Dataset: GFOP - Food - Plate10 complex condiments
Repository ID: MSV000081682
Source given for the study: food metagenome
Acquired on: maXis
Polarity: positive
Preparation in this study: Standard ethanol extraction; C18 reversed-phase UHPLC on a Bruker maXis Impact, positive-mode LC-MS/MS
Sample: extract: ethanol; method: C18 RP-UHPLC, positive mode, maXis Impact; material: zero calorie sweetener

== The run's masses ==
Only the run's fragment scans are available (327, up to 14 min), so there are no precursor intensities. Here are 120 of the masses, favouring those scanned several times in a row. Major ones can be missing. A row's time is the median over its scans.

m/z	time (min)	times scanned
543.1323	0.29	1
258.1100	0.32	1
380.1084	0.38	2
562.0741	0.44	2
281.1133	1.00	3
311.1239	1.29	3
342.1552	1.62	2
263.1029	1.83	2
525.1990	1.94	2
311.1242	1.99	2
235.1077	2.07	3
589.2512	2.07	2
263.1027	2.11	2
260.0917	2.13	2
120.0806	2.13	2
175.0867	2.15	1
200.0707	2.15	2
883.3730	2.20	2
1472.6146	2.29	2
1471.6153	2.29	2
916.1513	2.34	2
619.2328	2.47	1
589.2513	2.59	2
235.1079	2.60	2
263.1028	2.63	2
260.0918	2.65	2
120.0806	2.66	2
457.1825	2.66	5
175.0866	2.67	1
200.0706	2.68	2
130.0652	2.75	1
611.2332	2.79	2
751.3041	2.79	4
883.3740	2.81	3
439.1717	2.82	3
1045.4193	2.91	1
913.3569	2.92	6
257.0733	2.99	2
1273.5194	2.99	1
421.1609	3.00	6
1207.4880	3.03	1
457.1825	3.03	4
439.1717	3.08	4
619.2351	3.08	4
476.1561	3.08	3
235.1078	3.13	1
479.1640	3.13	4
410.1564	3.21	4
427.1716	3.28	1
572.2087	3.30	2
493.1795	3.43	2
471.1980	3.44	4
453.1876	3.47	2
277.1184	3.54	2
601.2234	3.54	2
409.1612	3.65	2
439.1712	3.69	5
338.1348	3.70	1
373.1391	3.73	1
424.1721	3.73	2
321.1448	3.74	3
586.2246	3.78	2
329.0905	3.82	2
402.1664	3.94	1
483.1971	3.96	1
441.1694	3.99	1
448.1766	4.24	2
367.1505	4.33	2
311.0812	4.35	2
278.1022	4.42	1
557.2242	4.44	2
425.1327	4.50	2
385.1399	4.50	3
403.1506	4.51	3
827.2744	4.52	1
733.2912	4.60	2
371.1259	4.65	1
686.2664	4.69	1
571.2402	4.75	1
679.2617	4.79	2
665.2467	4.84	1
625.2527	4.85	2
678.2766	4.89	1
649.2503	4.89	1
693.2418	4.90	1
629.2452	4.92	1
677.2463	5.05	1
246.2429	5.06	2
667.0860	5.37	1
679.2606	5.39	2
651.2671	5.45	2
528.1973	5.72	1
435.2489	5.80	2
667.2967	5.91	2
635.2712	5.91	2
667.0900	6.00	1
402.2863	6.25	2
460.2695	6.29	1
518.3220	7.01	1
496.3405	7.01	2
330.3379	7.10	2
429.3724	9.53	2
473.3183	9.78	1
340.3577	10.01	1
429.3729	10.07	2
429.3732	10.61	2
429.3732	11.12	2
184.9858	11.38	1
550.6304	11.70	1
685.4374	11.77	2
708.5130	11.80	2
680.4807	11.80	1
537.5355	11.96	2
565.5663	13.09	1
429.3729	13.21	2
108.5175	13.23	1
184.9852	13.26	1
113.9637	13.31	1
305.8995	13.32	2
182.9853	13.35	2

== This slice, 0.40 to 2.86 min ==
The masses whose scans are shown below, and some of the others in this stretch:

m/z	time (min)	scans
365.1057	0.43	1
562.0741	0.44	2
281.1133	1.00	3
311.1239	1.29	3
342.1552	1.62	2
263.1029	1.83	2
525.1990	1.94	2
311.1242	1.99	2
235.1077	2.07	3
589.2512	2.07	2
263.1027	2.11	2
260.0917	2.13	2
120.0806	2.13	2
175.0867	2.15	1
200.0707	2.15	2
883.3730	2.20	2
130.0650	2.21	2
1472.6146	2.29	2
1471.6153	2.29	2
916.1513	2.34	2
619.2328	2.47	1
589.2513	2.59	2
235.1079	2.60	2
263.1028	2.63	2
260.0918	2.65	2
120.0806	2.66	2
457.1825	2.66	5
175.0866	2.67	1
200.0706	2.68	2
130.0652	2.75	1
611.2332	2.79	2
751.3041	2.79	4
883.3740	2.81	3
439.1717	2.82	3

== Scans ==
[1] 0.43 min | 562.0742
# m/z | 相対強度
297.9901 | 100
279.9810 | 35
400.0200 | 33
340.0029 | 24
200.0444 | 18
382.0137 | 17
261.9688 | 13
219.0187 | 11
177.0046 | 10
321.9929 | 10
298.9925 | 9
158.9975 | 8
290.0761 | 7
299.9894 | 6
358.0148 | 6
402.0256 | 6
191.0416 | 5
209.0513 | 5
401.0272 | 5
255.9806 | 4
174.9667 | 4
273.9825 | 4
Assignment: Neutral losses: C6H10O5 to 400.0200. Formula: undetermined. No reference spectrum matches.

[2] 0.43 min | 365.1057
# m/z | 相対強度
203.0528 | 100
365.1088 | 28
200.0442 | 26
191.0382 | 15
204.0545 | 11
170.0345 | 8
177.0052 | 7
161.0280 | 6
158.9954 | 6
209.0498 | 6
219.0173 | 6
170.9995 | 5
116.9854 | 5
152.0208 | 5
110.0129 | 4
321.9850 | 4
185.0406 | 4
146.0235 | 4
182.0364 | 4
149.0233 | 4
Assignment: C12H22NaO11+; most likely C12H22O11 as [M+Na]+. No structure assigned. (p = 0.81). Class: Organooxygen compounds.
Peaks:
203.0528: C6H12NaO6+
365.1088: C12H22NaO11+ precursor

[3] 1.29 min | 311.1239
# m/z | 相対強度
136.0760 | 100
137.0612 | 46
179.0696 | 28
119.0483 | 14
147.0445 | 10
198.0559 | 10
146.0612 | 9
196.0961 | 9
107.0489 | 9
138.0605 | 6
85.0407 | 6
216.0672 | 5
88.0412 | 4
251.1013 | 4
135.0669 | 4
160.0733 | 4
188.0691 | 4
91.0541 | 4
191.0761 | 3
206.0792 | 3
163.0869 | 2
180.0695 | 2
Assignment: [M+H]+ of C14H18N2O6; a weak lead is COC(=O)C(Cc1ccc(O)cc1)NC(=O)C(N)CC(=O)O or something close to it. (p = 0.52). Class: Carboxylic acids and derivatives.
Ranked candidates for C14H18N2O6 [M+H]+:
COC(=O)C(Cc1ccc(O)cc1)NC(=O)C(N)CC(=O)O: 42%
something else: 58%
Peaks:
107.0489: C7H7O+
119.0483: C8H7O+
136.0760: C8H10NO+
147.0445: C9H7O2+
179.0696: C10H11O3+
196.0961: C10H14NO3+
198.0559: C12H8NO2+

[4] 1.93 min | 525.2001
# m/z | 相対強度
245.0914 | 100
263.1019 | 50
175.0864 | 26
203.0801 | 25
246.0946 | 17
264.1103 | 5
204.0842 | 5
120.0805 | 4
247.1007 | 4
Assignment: Composition C26H29N4O8+; not identified further. (p = 1.00).
Peaks:
175.0864: C10H11N2O+
245.0914: C13H13N2O3+
263.1019: C13H15N2O4+

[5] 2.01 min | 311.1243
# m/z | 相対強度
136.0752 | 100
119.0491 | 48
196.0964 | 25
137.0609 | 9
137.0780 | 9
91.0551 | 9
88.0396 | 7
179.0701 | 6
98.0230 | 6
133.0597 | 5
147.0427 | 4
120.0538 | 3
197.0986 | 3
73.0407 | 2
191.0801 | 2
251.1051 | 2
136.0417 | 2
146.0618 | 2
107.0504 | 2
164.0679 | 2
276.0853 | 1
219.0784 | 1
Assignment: [M+H]+ of C14H18N2O6; a weak lead is COC(=O)C(Cc1ccc(O)cc1)NC(=O)C(N)CC(=O)O or something close to it. (p = 0.52). Class: Carboxylic acids and derivatives.
Ranked candidates for C14H18N2O6 [M+H]+:
COC(=O)C(Cc1ccc(O)cc1)NC(=O)C(N)CC(=O)O: 35%
something else: 65%
Peaks:
88.0396: C3H6NO2+
91.0551: C7H7+
98.0230: C4H4NO2+
119.0491: C8H7O+
136.0752: C8H10NO+
179.0701: C10H11O3+
196.0964: C10H14NO3+

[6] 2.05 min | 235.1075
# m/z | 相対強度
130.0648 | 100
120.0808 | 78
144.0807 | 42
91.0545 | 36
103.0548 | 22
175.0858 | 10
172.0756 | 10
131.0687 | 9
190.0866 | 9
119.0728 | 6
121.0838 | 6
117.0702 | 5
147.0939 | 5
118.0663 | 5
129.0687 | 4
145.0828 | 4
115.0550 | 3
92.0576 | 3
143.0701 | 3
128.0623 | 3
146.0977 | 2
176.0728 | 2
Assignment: Composition C12H15N2O3+; not identified further. (p = 0.99). Class: Carboxylic acids and derivatives.
Peaks:
91.0545: C7H7+
103.0548: C8H7+
117.0702: C9H9+
130.0648: C9H8N+
144.0807: C10H10N+ (C2H5NO3 lost)
172.0756: C11H10NO+ (CH5NO2 lost)
175.0858: C10H11N2O+ (C2H4O2 lost)
190.0866: C11H12NO2+ (CH3NO lost)

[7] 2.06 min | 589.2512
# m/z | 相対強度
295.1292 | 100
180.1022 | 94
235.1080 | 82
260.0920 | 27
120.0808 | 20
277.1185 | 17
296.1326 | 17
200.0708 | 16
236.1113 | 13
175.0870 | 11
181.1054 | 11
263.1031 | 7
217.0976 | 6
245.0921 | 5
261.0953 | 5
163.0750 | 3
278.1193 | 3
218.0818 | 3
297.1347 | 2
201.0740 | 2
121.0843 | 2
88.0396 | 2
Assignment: Composition C28H37N4O10+; not identified further. (p = 1.00). Class: Carboxylic acids and derivatives.
Peaks:
175.0870: C10H11N2O+
217.0976: C12H13N2O2+
235.1080: C12H15N2O3+
245.0921: C13H13N2O3+
260.0920: C14H14NO4+
263.1031: C13H15N2O4+
277.1185: C14H17N2O4+
295.1292: C14H19N2O5+

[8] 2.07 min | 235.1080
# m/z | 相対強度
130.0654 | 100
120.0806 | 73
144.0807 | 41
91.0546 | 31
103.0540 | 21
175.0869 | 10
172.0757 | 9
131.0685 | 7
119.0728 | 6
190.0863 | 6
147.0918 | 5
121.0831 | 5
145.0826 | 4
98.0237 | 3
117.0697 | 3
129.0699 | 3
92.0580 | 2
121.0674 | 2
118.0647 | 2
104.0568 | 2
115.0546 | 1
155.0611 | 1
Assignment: Composition C12H15N2O3+; not identified further. (p = 0.99). Class: Carboxylic acids and derivatives.
Ranked candidates for C12H14N2O3 [M+H]+:
2-benzyl-6-oxo-1,3-diazinane-4-carboxylic acid, O=C1CC(C(=O)O)NC(Cc2ccccc2)N1: 7%
O=C(O)CC1NCC(c2ccccc2)NC1=O (in silico): 5%
something else: 88%
Peaks:
91.0546: C7H7+
103.0540: C8H7+
130.0654: C9H8N+
144.0807: C10H10N+ (C2H5NO3 lost)
147.0918: C9H11N2+ (C3H4O3 lost)
172.0757: C11H10NO+ (CH5NO2 lost)
175.0869: C10H11N2O+ (C2H4O2 lost)
190.0863: C11H12NO2+ (CH3NO lost)

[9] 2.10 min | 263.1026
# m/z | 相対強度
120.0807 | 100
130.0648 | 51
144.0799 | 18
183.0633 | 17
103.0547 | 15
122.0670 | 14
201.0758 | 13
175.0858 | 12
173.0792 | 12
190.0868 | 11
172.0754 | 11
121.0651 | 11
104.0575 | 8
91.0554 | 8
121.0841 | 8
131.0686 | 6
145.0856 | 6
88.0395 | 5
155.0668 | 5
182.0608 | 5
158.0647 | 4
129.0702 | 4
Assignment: Ion formula probably C13H15N2O4+. (p = 0.69).
Ranked candidates:
O=C(O)CC1NC(=O)C(Cc2ccccc2)NC1=O as [M+H]+: 26%
Asp-Phe, NC(CC(=O)O)C(=O)NC(Cc1ccccc1)C(=O)O as [M+H-H2O]+: 7%
something else: 67%
Peaks:
88.0395: C3H6NO2+
103.0547: C8H7+
121.0651: C8H9O+
129.0702: C10H9+
130.0648: C9H8N+
144.0799: C10H10N+
172.0754: C11H10NO+ (C2H5NO3 lost)
175.0858: C10H11N2O+ (C3H4O3 lost)
182.0608: C12H8NO+
190.0868: C11H12NO2+ (C2H3NO2 lost)

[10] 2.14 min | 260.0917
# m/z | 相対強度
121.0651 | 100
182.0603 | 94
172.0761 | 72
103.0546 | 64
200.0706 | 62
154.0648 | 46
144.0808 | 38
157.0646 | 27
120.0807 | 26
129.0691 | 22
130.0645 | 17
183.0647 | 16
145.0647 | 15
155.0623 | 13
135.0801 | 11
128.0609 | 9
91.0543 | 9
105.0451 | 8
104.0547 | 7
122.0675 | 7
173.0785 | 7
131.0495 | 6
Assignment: C14H14NO4+; most likely C14H13NO4 as [M+H]+. No structure assigned. (p = 0.99). Class: Carboxylic acids and derivatives.
Ranked candidates for C14H13NO4 [M+H]+:
methyl 2-(2,5-dioxopyrrol-1-yl)-3-phenylpropanoate, COC(=O)C(Cc1ccccc1)N1C(=O)C=CC1=O: 22%
something else: 78%
Peaks:
91.0543: C7H7+
103.0546: C8H7+
121.0651: C8H9O+
129.0691: C10H9+
130.0645: C9H8N+
131.0495: C9H7O+
135.0801: C9H11O+
144.0808: C10H10N+
145.0647: C10H9O+
154.0648: C11H8N+
157.0646: C11H9O+
172.0761: C11H10NO+ (C3H4O3 lost)
182.0603: C12H8NO+ (C2H6O3 lost)

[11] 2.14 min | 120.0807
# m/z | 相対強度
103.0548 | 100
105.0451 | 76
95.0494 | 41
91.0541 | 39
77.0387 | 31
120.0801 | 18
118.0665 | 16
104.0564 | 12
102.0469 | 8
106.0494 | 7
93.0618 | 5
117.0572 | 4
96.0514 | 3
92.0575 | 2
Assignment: Composition C8H10N+; not identified further. (p = 1.00).
Peaks:
77.0387: C6H5+ (C2H5N lost)
91.0541: C7H7+ (CH3N lost)
103.0548: C8H7+ (NH3 lost)

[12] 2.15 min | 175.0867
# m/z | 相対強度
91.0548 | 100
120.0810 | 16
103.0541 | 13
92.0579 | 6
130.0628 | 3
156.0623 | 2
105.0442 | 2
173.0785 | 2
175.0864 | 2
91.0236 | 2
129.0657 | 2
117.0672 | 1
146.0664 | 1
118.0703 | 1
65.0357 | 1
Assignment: C10H11N2O+; most likely C10H10N2O as [M+H]+. No structure assigned. (p = 0.82).
Ranked candidates for C10H10N2O [M+H]+:
N-(cyanomethyl)-2-phenylacetamide, N#CCNC(=O)Cc1ccccc1: 14%
something else: 86%
Peaks:
91.0548: C7H7+ (C3H4N2O lost)
103.0541: C8H7+ (C2H4N2O lost)
175.0864: C10H11N2O+ precursor

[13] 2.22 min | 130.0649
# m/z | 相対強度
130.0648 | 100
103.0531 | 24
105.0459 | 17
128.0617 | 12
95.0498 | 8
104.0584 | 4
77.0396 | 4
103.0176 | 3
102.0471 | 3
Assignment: Composition C9H8N+; not identified further. This scan alone may not settle the call.

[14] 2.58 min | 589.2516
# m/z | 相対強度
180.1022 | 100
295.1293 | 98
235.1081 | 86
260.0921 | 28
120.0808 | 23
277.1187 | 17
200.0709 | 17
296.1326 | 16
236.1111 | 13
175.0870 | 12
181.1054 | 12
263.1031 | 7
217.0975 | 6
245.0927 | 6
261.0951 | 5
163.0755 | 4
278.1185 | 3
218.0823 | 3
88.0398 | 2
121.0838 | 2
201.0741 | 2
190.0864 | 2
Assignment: Composition C28H37N4O10+; not identified further. (p = 1.00). Class: Carboxylic acids and derivatives.
Peaks:
175.0870: C10H11N2O+
217.0975: C12H13N2O2+
235.1081: C12H15N2O3+
245.0927: C13H13N2O3+
260.0921: C14H14NO4+
263.1031: C13H15N2O4+
277.1187: C14H17N2O4+
295.1293: C14H19N2O5+

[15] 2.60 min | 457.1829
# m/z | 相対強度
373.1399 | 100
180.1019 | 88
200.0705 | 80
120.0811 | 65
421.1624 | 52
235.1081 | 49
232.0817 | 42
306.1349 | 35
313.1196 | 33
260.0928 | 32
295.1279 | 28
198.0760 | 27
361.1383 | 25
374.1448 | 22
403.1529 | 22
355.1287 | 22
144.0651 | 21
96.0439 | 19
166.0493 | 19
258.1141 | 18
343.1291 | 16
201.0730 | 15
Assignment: C20H29N2O10+; most likely C20H28N2O10 as [M+H]+. No structure assigned. (p = 0.97).
Ranked candidates for C20H28N2O10 [M+H]+:
COC(=O)C(Cc1ccccc1)NC(=O)C(CC(=O)O)NCC(=O)C(O)C(O)C(O)CO (in silico): 17%
COC(=O)C(Cc1ccccc1)NC(=O)C(N)CC(=O)OC(C=O)C(O)C(O)C(O)CO: 5%
COC(=O)C(Cc1ccccc1)NC(=O)C(N)CC(=O)OCC(=O)C(O)C(O)C(O)CO: 3%
something else: 75%
Peaks:
96.0439: C5H6NO+
144.0651: C6H10NO3+
166.0493: C8H8NO3+
198.0760: C9H12NO4+
232.0817: C9H14NO6+
235.1081: C12H15N2O3+
258.1141: C18H14N2+•
260.0928: C14H14NO4+
295.1279: C14H19N2O5+
306.1349: C16H20NO5+
313.1196: C17H17N2O4+
343.1291: C18H19N2O5+
355.1287: C19H19N2O5+
361.1383: C18H21N2O6+
373.1399: C19H21N2O6+

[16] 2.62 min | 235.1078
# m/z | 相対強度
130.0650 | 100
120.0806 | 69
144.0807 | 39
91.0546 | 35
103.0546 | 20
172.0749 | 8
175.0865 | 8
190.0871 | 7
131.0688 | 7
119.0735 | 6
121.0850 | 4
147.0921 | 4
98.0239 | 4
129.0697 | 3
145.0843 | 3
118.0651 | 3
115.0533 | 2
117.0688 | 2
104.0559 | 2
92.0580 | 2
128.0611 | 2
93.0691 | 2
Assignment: Composition C12H15N2O3+; not identified further. (p = 0.99). Class: Carboxylic acids and derivatives.
Peaks:
91.0546: C7H7+
103.0546: C8H7+
130.0650: C9H8N+
144.0807: C10H10N+ (C2H5NO3 lost)
172.0749: C11H10NO+ (CH5NO2 lost)
175.0865: C10H11N2O+ (C2H4O2 lost)
190.0871: C11H12NO2+ (CH3NO lost)

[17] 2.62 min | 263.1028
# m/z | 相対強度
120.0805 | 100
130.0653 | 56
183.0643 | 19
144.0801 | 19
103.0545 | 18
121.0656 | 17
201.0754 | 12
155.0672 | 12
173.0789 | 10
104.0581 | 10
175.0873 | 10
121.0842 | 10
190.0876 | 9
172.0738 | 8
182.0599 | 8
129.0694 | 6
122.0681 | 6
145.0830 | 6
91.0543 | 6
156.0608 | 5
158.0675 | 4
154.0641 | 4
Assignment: Ion formula probably C13H15N2O4+. (p = 0.69). Class: Carboxylic acids and derivatives.
Ranked candidates:
O=C(O)CC1NC(=O)C(Cc2ccccc2)NC1=O as [M+H]+: 26%
Asp-Phe, NC(CC(=O)O)C(=O)NC(Cc1ccccc1)C(=O)O as [M+H-H2O]+: 7%
something else: 67%
Peaks:
91.0543: C7H7+
103.0545: C8H7+
121.0656: C8H9O+
129.0694: C10H9+
130.0653: C9H8N+
144.0801: C10H10N+
154.0641: C11H8N+
175.0873: C10H11N2O+ (C3H4O3 lost)
182.0599: C12H8NO+
183.0643: C9H11O4+ (C4H4N2 lost)

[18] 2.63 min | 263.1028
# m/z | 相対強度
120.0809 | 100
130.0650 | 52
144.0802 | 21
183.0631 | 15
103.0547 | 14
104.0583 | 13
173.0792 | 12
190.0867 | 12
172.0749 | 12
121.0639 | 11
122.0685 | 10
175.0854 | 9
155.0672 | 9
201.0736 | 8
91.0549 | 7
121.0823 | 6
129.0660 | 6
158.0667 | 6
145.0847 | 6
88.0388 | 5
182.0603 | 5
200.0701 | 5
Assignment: Ion formula probably C13H15N2O4+. (p = 0.69). Class: Carboxylic acids and derivatives.
Ranked candidates:
O=C(O)CC1NC(=O)C(Cc2ccccc2)NC1=O as [M+H]+: 26%
Asp-Phe, NC(CC(=O)O)C(=O)NC(Cc1ccccc1)C(=O)O as [M+H-H2O]+: 7%
something else: 67%
Peaks:
88.0388: C3H6NO2+
91.0549: C7H7+
103.0547: C8H7+
121.0639: C8H9O+
129.0660: C5H9N2O2+
130.0650: C9H8N+
144.0802: C10H10N+
172.0749: C11H10NO+ (C2H5NO3 lost)
182.0603: C12H8NO+
190.0867: C11H12NO2+ (C2H3NO2 lost)

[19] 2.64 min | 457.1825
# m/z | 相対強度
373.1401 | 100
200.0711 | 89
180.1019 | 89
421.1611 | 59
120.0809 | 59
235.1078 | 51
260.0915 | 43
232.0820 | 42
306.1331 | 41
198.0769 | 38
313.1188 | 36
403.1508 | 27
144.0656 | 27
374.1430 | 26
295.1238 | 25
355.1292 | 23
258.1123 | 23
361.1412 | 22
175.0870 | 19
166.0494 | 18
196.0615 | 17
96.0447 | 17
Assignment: C20H29N2O10+; most likely C20H28N2O10 as [M+H]+. No structure assigned. (p = 0.97). Class: Carboxylic acids and derivatives.
Ranked candidates for C20H28N2O10 [M+H]+:
COC(=O)C(Cc1ccccc1)NC(=O)C(CC(=O)O)NCC(=O)C(O)C(O)C(O)CO (in silico): 17%
COC(=O)C(Cc1ccccc1)NC(=O)C(N)CC(=O)OC(C=O)C(O)C(O)C(O)CO: 5%
COC(=O)C(Cc1ccccc1)NC(=O)C(N)CC(=O)OCC(=O)C(O)C(O)C(O)CO: 3%
something else: 75%
Peaks:
96.0447: C5H6NO+
144.0656: C6H10NO3+
166.0494: C8H8NO3+
175.0870: C10H11N2O+
198.0769: C9H12NO4+
232.0820: C9H14NO6+
235.1078: C12H15N2O3+
258.1123: C15H16NO3+
260.0915: C14H14NO4+
306.1331: C16H20NO5+
313.1188: C17H17N2O4+
355.1292: C19H19N2O5+
373.1401: C19H21N2O6+
403.1508: C20H23N2O7+ (3 H2O lost)
421.1611: C20H25N2O8+ (2 H2O lost)

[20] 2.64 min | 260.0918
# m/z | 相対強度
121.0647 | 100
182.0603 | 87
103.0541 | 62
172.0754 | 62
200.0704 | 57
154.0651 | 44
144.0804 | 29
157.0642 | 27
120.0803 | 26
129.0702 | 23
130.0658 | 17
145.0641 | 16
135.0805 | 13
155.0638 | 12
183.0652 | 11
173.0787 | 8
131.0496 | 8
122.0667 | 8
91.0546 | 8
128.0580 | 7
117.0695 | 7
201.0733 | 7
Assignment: Composition C14H14NO4+; not identified further. (p = 1.00). Class: Carboxylic acids and derivatives.
Peaks:
91.0546: C7H7+
103.0541: C8H7+
117.0695: C9H9+
121.0647: C8H9O+
129.0702: C10H9+
130.0658: C9H8N+
131.0496: C9H7O+
135.0805: C9H11O+
144.0804: C10H10N+
145.0641: C10H9O+
154.0651: C11H8N+
157.0642: C11H9O+
172.0754: C11H10NO+ (C3H4O3 lost)
182.0603: C12H8NO+ (C2H6O3 lost)

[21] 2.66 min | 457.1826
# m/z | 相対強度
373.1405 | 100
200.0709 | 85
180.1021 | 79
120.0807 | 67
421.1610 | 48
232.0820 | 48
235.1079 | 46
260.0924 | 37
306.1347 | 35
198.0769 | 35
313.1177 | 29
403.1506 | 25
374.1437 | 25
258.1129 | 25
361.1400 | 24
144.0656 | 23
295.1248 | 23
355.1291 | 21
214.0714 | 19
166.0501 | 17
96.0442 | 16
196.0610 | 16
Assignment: C20H29N2O10+; most likely C20H28N2O10 as [M+H]+. No structure assigned. (p = 0.97). Class: Carboxylic acids and derivatives.
Ranked candidates for C20H28N2O10 [M+H]+:
COC(=O)C(Cc1ccccc1)NC(=O)C(CC(=O)O)NCC(=O)C(O)C(O)C(O)CO (in silico): 17%
COC(=O)C(Cc1ccccc1)NC(=O)C(N)CC(=O)OC(C=O)C(O)C(O)C(O)CO: 5%
COC(=O)C(Cc1ccccc1)NC(=O)C(N)CC(=O)OCC(=O)C(O)C(O)C(O)CO: 3%
something else: 75%
Peaks:
96.0442: C5H6NO+
144.0656: C6H10NO3+
166.0501: C8H8NO3+
196.0610: C9H10NO4+
198.0769: C9H12NO4+
214.0714: C9H12NO5+
232.0820: C9H14NO6+
235.1079: C12H15N2O3+
258.1129: C15H16NO3+
260.0924: C14H14NO4+
306.1347: C16H20NO5+
313.1177: C17H17N2O4+
355.1291: C19H19N2O5+
361.1400: C18H21N2O6+
373.1405: C19H21N2O6+
403.1506: C20H23N2O7+ (3 H2O lost)
421.1610: C20H25N2O8+ (2 H2O lost)

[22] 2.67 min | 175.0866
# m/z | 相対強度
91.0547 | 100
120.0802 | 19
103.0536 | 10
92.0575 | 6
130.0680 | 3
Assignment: C10H11N2O+; most likely C10H10N2O as [M+H]+. No structure assigned. (p = 0.82).
Peaks:
91.0547: C7H7+ (C3H4N2O lost)
103.0536: C8H7+ (C2H4N2O lost)

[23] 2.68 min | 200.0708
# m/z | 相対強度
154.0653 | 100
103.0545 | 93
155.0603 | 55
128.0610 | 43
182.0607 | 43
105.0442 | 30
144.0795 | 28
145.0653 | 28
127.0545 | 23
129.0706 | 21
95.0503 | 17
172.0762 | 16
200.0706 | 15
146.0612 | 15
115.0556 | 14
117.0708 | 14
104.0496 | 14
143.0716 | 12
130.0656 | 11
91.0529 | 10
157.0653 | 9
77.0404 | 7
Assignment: C12H10NO2+; most likely C12H9NO2 as [M+H]+. No structure assigned. (p = 0.92).
Ranked candidates for C12H9NO2 [M+H]+:
1-(2-phenylethenyl)pyrrole-2,5-dione, O=C1C=CC(=O)N1C=Cc1ccccc1: 34%
1-(7-bicyclo[4.2.0]octa-1,3,5-trienyl)pyrrole-2,5-dione, O=C1C=CC(=O)N1C1Cc2ccccc21: 10%
something else: 56%
Peaks:
103.0545: C8H7+ (C4H3NO2 lost)
104.0496: C7H6N+ (C5H4O2 lost)
117.0708: C9H9+ (C3HNO2 lost)
127.0545: C10H7+ (C2H3NO2 lost)
129.0706: C10H9+ (C2HNO2 lost)
145.0653: C10H9O+ (C2HNO lost)
154.0653: C11H8N+ (CH2O2 lost)
172.0762: C11H10NO+ (CO lost)
182.0607: C12H8NO+ (H2O lost)

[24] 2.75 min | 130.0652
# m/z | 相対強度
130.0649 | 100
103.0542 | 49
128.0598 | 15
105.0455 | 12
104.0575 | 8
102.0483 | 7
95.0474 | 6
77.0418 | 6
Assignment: Ion formula probably C9H8N+. This spectrum alone may not be enough to confirm it.

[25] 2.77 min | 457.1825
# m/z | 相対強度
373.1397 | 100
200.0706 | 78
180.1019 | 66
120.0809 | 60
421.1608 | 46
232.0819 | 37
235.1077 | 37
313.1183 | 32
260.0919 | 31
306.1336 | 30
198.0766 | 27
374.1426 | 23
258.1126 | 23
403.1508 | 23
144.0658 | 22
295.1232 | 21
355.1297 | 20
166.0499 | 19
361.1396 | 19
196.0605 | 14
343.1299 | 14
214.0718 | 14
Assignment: C20H29N2O10+; most likely C20H28N2O10 as [M+H]+. No structure assigned. (p = 0.97). Class: Carboxylic acids and derivatives.
Ranked candidates for C20H28N2O10 [M+H]+:
COC(=O)C(Cc1ccccc1)NC(=O)C(CC(=O)O)NCC(=O)C(O)C(O)C(O)CO (in silico): 17%
COC(=O)C(Cc1ccccc1)NC(=O)C(N)CC(=O)OC(C=O)C(O)C(O)C(O)CO: 5%
COC(=O)C(Cc1ccccc1)NC(=O)C(N)CC(=O)OCC(=O)C(O)C(O)C(O)CO: 3%
something else: 75%
Peaks:
144.0658: C6H10NO3+
166.0499: C8H8NO3+
196.0605: C9H10NO4+
198.0766: C9H12NO4+
214.0718: C9H12NO5+
232.0819: C9H14NO6+
235.1077: C12H15N2O3+
258.1126: C15H16NO3+
260.0919: C14H14NO4+
306.1336: C16H20NO5+
313.1183: C17H17N2O4+
343.1299: C18H19N2O5+
355.1297: C19H19N2O5+
361.1396: C18H21N2O6+
373.1397: C19H21N2O6+
403.1508: C20H23N2O7+ (3 H2O lost)
421.1608: C20H25N2O8+ (2 H2O lost)

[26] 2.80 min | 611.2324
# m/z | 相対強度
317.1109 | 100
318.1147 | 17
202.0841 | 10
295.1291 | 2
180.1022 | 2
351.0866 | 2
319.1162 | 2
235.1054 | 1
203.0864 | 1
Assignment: Composition C28H36N4NaO10+; not identified further. (p = 0.98). Class: Carboxylic acids and derivatives.
Peaks:
202.0841: C10H13NNaO2+
317.1109: C14H18N2NaO5+

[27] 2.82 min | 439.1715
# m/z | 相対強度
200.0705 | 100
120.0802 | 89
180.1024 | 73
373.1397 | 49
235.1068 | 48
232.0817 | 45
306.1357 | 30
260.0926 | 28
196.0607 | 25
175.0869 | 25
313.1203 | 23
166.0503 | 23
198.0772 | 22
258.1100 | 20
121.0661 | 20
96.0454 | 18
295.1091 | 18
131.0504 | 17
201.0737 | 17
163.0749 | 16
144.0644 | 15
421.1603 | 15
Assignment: Ion formula probably C20H27N2O9+. (p = 0.86). Class: Carboxylic acids and derivatives.
Peaks:
163.0749: C10H11O2+
166.0503: C8H8NO3+
175.0869: C10H11N2O+
196.0607: C9H10NO4+
232.0817: C9H14NO6+
235.1068: C12H15N2O3+
258.1100: C12H18O6+•
260.0926: C14H14NO4+
306.1357: C19H18N2O2+•
373.1397: C19H21N2O6+
421.1603: C20H25N2O8+ (H2O lost)

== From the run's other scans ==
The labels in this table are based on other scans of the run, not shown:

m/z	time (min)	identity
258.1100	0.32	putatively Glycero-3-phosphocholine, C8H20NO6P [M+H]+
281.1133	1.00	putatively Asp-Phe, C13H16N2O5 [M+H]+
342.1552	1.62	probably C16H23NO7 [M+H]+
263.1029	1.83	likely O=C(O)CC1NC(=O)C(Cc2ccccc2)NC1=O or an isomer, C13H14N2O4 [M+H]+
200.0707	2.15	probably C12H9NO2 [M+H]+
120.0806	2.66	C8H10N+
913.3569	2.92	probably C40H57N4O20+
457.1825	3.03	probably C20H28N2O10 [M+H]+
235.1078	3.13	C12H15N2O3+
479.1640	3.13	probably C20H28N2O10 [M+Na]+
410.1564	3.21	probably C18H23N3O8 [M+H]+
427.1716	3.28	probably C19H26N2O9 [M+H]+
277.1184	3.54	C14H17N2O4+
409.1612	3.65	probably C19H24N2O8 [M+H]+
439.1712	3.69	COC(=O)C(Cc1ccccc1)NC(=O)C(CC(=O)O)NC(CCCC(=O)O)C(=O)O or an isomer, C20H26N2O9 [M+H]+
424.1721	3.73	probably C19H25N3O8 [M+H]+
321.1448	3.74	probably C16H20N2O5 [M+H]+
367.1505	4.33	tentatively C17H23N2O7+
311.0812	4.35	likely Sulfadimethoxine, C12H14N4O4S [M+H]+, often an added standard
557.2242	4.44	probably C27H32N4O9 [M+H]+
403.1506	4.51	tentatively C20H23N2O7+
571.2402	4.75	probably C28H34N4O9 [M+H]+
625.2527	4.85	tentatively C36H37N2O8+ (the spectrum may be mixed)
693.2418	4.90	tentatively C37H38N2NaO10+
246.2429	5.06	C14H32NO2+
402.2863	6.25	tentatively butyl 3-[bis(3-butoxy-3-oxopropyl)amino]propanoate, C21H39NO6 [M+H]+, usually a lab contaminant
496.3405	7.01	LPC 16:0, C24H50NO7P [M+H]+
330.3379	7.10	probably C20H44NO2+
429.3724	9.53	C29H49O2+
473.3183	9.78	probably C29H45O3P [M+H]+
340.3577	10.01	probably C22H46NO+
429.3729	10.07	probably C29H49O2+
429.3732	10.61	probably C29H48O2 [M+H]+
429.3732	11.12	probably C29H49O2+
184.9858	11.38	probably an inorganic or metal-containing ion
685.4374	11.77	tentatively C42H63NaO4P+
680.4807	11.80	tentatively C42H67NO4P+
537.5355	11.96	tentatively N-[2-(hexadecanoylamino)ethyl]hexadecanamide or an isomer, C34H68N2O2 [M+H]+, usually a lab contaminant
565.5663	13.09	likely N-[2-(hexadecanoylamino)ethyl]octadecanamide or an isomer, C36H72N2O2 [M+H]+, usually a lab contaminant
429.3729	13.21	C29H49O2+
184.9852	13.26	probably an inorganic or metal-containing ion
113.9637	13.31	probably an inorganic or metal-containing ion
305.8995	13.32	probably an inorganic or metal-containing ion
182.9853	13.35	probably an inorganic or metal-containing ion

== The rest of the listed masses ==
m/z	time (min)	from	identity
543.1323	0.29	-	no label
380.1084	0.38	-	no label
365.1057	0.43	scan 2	probably C12H22O11 [M+Na]+
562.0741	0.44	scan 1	no label
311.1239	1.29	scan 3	tentatively COC(=O)C(Cc1ccc(O)cc1)NC(=O)C(N)CC(=O)O or an isomer, C14H18N2O6 [M+H]+
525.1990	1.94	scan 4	C26H29N4O8+
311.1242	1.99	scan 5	tentatively COC(=O)C(Cc1ccc(O)cc1)NC(=O)C(N)CC(=O)O or an isomer, C14H18N2O6 [M+H]+
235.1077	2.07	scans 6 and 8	C12H15N2O3+
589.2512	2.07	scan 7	C28H37N4O10+
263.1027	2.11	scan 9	tentatively C13H15N2O4+
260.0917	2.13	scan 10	probably C14H13NO4 [M+H]+
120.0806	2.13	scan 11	C8H10N+
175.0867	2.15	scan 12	probably C10H10N2O [M+H]+
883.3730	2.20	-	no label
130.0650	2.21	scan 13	probably C9H8N+
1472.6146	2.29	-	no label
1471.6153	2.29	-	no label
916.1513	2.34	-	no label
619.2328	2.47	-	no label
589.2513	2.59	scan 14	C28H37N4O10+
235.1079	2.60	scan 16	C12H15N2O3+
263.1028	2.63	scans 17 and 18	tentatively C13H15N2O4+
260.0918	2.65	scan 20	C14H14NO4+
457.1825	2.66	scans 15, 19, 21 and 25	probably C20H28N2O10 [M+H]+
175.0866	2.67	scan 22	probably C10H10N2O [M+H]+
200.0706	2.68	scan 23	probably C12H9NO2 [M+H]+
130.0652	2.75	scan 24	tentatively C9H8N+
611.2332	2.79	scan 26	C28H36N4NaO10+
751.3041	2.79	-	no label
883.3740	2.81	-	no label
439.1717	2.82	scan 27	tentatively C20H27N2O9+
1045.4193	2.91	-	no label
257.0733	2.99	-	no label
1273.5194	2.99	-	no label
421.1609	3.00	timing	probably [M+H-2H2O]+ of the molecule that gives 457.1825 (C20H28N2O10)
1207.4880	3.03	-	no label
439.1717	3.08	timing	probably [M+H-H2O]+ of the molecule that gives 457.1825 (C20H28N2O10)
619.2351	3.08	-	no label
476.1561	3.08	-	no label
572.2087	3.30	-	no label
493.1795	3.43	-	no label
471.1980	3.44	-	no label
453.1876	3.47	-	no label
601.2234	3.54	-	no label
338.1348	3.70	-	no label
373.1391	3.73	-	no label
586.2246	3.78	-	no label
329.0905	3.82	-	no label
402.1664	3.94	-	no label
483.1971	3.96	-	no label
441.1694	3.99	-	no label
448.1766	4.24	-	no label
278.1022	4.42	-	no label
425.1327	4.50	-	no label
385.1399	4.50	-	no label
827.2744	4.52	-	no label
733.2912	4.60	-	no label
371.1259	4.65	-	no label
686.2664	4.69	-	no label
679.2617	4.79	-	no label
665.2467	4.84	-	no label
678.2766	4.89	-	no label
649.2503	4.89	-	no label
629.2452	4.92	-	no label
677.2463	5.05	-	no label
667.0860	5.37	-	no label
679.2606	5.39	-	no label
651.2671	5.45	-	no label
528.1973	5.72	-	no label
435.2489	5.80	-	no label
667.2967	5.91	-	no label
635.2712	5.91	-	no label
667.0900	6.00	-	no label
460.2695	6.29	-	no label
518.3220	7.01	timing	probably [M+Na]+ of the molecule that gives 496.3405 (LPC 16:0)
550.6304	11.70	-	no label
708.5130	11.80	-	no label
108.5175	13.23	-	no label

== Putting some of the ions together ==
- At 3.03 min, 3 masses probably come from one molecule, C20H28N2O10: 457.1825 [M+H]+, 439.1717 [M+H-H2O]+ and 421.1609 [M+H-2H2O]+.
- At 7.01 min, 2 masses probably come from one molecule, LPC 16:0 (C24H50NO7P): 496.3405 [M+H]+ and 518.3220 [M+Na]+.